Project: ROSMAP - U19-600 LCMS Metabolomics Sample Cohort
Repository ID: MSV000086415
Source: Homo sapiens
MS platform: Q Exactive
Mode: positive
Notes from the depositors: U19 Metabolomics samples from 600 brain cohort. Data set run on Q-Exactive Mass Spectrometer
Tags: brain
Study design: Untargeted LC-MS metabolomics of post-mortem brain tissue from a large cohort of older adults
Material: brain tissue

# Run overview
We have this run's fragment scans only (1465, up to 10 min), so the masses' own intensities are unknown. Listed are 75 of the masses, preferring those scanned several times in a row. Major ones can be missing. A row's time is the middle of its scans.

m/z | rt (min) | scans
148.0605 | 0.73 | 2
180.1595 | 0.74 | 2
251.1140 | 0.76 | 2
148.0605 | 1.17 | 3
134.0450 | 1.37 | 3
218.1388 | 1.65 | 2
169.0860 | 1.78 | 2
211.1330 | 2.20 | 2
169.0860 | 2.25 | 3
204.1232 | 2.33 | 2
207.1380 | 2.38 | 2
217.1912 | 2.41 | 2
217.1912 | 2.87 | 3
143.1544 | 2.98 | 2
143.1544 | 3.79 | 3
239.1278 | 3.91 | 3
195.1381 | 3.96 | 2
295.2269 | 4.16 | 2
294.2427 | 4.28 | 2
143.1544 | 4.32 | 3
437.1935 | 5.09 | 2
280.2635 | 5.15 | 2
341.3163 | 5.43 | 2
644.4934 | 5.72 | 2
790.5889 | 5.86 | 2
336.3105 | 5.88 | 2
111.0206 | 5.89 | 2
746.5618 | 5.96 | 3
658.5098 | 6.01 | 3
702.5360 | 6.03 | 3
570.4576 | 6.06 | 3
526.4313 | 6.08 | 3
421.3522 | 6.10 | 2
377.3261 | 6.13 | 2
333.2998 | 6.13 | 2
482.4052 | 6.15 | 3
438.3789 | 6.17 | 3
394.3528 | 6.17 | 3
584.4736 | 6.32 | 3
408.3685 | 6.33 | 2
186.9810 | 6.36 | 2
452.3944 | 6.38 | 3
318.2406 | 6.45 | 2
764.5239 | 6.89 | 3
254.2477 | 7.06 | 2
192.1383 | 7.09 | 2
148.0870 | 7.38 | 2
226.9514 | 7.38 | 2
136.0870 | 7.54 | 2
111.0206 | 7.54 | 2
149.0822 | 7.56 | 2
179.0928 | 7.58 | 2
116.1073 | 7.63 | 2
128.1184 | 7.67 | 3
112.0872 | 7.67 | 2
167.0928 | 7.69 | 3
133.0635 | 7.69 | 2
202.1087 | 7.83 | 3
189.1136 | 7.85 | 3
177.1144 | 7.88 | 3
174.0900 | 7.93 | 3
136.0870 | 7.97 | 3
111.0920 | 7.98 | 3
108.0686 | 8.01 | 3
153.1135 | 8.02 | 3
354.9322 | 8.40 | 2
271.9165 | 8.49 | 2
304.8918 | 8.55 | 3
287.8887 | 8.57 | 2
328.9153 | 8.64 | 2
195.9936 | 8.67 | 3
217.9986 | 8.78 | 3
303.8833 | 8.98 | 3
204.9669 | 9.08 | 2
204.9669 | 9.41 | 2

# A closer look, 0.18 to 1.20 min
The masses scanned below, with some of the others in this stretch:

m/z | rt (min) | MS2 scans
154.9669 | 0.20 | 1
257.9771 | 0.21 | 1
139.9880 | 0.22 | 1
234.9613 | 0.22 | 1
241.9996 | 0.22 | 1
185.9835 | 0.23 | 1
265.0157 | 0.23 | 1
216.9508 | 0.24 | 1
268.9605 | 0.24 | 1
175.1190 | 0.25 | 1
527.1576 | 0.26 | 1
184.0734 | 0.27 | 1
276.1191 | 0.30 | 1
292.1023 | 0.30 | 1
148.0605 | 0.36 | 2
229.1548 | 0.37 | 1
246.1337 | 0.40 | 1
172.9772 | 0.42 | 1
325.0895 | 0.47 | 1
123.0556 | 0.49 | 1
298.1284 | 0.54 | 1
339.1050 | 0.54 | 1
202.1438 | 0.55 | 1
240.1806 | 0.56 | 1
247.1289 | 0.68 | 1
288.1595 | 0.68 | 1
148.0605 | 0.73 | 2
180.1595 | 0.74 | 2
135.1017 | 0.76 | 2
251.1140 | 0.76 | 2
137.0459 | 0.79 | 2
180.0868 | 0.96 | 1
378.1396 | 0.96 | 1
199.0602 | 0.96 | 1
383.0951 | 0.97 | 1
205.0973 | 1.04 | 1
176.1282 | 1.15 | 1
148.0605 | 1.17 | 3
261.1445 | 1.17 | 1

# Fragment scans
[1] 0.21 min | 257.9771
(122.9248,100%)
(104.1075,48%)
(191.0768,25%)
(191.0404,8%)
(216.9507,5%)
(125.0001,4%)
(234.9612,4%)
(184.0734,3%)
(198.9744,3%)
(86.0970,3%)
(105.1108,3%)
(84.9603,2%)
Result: Likely inorganic or metal-containing ion. A better scan would help confirm this.

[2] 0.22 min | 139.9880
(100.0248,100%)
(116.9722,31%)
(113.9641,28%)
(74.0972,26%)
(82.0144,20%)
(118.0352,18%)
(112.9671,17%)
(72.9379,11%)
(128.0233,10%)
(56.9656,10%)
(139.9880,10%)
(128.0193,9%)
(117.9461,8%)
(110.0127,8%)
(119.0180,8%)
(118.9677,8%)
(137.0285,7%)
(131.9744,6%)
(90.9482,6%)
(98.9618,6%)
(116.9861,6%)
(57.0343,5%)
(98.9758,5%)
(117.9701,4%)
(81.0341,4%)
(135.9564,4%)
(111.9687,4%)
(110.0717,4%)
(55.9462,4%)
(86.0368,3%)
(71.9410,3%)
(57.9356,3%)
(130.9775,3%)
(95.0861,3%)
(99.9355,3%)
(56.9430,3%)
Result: Likely inorganic or metal-containing ion.

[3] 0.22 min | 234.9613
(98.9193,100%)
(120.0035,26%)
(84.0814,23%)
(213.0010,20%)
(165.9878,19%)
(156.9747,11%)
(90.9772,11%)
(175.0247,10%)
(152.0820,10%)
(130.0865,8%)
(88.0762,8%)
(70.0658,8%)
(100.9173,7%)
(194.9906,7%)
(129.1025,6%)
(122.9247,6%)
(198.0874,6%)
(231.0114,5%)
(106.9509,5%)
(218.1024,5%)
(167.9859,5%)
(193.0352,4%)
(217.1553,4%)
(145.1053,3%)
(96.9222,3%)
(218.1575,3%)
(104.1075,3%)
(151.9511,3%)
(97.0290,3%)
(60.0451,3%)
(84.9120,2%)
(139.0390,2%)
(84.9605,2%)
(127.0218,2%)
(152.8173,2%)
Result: No confident match or formula.

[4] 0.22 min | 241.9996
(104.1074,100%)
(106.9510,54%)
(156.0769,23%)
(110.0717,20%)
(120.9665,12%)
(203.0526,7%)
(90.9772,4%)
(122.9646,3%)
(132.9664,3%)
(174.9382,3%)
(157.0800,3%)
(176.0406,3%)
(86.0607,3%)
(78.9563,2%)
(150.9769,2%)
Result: Likely inorganic or metal-containing ion. A better scan would help confirm this.

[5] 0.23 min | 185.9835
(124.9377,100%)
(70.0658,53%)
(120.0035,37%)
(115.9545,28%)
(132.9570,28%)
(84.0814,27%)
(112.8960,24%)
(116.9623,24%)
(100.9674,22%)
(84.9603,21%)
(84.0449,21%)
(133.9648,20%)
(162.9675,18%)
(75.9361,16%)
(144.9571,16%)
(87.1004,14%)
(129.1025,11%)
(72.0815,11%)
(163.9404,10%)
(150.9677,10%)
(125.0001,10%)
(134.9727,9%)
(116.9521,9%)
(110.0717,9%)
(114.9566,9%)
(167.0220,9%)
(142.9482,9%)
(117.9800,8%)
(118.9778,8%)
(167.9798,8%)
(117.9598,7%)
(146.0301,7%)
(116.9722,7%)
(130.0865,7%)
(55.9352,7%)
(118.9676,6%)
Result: Likely inorganic or metal-containing ion.

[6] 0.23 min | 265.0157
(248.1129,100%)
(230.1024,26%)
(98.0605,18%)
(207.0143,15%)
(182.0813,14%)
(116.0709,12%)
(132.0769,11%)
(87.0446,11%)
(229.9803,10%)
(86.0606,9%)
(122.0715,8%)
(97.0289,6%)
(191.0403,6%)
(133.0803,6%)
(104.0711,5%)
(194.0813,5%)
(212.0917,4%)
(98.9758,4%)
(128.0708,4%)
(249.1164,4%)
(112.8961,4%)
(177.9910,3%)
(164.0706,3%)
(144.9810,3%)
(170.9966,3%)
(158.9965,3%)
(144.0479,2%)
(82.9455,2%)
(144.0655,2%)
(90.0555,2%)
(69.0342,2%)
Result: Fragments with one fitting formula: 97.0289 C5H5O2+.

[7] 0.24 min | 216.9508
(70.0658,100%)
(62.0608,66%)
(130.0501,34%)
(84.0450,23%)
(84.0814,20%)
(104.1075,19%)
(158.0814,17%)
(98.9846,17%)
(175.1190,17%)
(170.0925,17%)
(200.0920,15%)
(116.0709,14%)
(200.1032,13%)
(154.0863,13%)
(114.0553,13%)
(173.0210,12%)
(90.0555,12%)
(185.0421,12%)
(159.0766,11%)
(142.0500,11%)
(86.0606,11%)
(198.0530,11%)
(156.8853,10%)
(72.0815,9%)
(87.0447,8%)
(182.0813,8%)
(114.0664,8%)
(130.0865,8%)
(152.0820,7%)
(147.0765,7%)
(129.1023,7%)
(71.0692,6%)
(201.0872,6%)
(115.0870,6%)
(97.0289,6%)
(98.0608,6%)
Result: Unknown.

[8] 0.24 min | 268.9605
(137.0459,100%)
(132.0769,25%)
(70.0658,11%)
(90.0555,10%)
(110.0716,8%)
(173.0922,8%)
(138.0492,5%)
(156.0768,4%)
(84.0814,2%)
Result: No confident match or formula.

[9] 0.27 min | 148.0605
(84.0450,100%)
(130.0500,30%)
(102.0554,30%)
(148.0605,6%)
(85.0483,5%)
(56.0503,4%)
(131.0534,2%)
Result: C5H9NO4, seen as [M+H]+. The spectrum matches glutamic acid, NC(CCC(=O)O)C(=O)O (MSI level 2). Isomers are not excluded.
Peak assignments:
m/z 56.0503 C3H6N+ (loss of C2H4O4)
m/z 84.0450 C4H6NO+ (loss of CH2O2 + H2O)
m/z 102.0554 C4H8NO2+ (loss of CH2O2)
m/z 130.0500 C5H8NO3+ (loss of H2O)
m/z 148.0605 C5H10NO4+ precursor

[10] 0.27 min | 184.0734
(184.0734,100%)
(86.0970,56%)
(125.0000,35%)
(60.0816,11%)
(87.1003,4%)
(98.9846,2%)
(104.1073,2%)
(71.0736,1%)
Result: C5H15NO4P, seen as [M]+. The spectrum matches Phosphocholine, C[N+](C)(C)CCOP(=O)(O)O (MSI level 2). No standard was run, so an isomer is possible.
Peak assignments:
m/z 60.0816 C3H10N+ protonated trimethylamine
m/z 86.0970 C5H12N+ (loss of H3PO4)
m/z 98.9846 H4O4P+ (loss of C5H11N)
m/z 104.1073 C5H14NO+ choline
m/z 125.0000 C2H6O4P+ (loss of C3H9N)
m/z 184.0734 C5H15NO4P+ precursor

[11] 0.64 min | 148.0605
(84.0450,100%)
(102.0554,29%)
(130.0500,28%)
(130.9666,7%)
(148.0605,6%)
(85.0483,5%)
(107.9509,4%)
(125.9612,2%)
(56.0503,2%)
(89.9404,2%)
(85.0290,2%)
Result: Neutral formula C5H9NO4 ([M+H]+); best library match glutamic acid, SMILES NC(CCC(=O)O)C(=O)O. A positional isomer or stereoisomer could give the same spectrum.
Peak assignments:
m/z 56.0503 C3H6N+ (loss of C2H4O4)
m/z 84.0450 C4H6NO+ (loss of CH2O2 + H2O)
m/z 85.0290 C4H5O2+ (loss of CH5NO2)
m/z 102.0554 C4H8NO2+ (loss of CH2O2)
m/z 130.0500 C5H8NO3+ (loss of H2O)
m/z 148.0605 C5H10NO4+ precursor

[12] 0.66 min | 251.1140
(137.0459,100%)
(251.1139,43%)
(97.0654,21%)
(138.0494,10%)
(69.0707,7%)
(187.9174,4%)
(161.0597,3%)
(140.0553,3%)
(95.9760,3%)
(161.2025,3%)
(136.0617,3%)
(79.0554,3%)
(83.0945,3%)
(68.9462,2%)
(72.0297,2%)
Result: C11H15N4O3+; most likely C11H14N4O3 as [M+H]+. No structure assigned.
Structure candidates for C11H14N4O3 [M+H]+, most likely first:
18% O=C(O)CCCCCn1cnc2c(=O)[nH]cnc21 (in silico)
6% Aristeromycin M, CC1CC(n2cnc3c(=O)[nH]cnc32)C(O)C1O
76% other
Peak assignments:
m/z 69.0707 C5H9+
m/z 97.0654 C6H9O+
m/z 137.0459 C5H5N4O+
m/z 251.1139 C11H15N4O3+ precursor

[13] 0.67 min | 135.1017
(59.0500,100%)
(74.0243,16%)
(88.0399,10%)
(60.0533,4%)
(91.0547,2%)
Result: C6H15O3+; most likely C6H14O3 as [M+H]+. No structure assigned. Class: Organooxygen compounds.
Peak assignments:
m/z 59.0500 C3H7O+ (loss of C3H8O2)

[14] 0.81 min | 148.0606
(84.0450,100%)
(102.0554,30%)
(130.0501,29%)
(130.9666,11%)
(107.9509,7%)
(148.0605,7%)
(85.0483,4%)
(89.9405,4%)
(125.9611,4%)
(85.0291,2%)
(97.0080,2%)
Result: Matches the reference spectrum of glutamic acid. Formula C5H9NO4, ion [M+H]+, structure OC(=O)C(N)CCC(=O)O.
Peak assignments:
m/z 84.0450 C4H6NO+ (loss of CH2O2 + H2O)
m/z 85.0291 C4H5O2+ (loss of CH5NO2)
m/z 102.0554 C4H8NO2+ (loss of CH2O2)
m/z 130.0501 C5H8NO3+ (loss of H2O)
m/z 148.0605 C5H10NO4+ precursor

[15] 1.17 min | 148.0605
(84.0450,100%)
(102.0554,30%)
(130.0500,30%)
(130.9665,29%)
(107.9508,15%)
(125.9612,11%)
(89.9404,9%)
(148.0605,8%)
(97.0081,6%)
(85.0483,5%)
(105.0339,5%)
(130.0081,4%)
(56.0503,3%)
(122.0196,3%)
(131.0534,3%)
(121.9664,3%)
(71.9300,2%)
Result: Best structure, with high confidence: glutamic acid, NC(CCC(=O)O)C(=O)O (C5H9NO4, [M+H]+).
Structure candidates for C5H9NO4 [M+H]+, most likely first:
94% glutamic acid, NC(CCC(=O)O)C(=O)O
6% other
Peak assignments:
m/z 84.0450 C4H6NO+ (loss of CH2O2 + H2O)
m/z 102.0554 C4H8NO2+ (loss of CH2O2)
m/z 130.0500 C5H8NO3+ (loss of H2O)
m/z 148.0605 C5H10NO4+ precursor

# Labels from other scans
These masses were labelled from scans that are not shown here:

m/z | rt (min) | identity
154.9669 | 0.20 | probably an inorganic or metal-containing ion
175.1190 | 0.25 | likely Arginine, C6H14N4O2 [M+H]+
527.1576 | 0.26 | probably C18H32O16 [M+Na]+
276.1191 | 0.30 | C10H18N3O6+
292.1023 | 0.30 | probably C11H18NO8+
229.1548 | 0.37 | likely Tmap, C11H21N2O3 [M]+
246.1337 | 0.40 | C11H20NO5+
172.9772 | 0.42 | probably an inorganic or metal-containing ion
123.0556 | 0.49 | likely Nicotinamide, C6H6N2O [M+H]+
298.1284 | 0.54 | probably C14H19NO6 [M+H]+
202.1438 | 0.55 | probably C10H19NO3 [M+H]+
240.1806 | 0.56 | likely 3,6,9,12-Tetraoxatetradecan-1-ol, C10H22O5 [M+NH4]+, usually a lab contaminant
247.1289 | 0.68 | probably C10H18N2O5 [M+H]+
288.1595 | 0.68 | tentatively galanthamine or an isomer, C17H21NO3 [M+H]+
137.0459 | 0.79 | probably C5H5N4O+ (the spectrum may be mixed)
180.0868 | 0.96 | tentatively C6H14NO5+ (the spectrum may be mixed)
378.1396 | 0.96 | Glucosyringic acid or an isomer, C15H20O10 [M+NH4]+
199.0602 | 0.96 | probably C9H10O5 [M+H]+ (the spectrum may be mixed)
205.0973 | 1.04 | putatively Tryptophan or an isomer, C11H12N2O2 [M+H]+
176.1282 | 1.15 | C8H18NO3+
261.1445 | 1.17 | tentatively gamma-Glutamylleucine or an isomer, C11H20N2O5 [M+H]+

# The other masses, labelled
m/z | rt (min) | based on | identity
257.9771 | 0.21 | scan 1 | probably an inorganic or metal-containing ion
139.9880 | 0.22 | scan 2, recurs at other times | probably an inorganic or metal-containing ion (perhaps background, or a peak's tail)
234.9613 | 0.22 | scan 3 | no label
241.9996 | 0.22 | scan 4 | probably an inorganic or metal-containing ion
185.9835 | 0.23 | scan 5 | probably an inorganic or metal-containing ion
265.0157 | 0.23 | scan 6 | no label
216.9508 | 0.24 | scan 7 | no label
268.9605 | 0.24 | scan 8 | no label
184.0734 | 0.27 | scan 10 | putatively Phosphocholine, C5H15NO4P [M]+
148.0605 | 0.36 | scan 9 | putatively glutamic acid, C5H9NO4 [M+H]+
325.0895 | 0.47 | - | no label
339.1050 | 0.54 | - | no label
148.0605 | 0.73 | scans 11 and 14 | putatively glutamic acid, C5H9NO4 [M+H]+
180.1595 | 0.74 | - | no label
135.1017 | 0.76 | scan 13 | probably C6H14O3 [M+H]+
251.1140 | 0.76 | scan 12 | probably C11H14N4O3 [M+H]+
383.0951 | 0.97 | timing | probably [M+Na]+ of the molecule that gives 378.1396 (Glucosyringic acid or an isomer)
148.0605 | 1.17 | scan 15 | glutamic acid, C5H9NO4 [M+H]+

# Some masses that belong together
- At 0.96 min, 2 masses probably come from one molecule, Glucosyringic acid or an isomer (C15H20O10): 378.1396 [M+NH4]+ and 383.0951 [M+Na]+.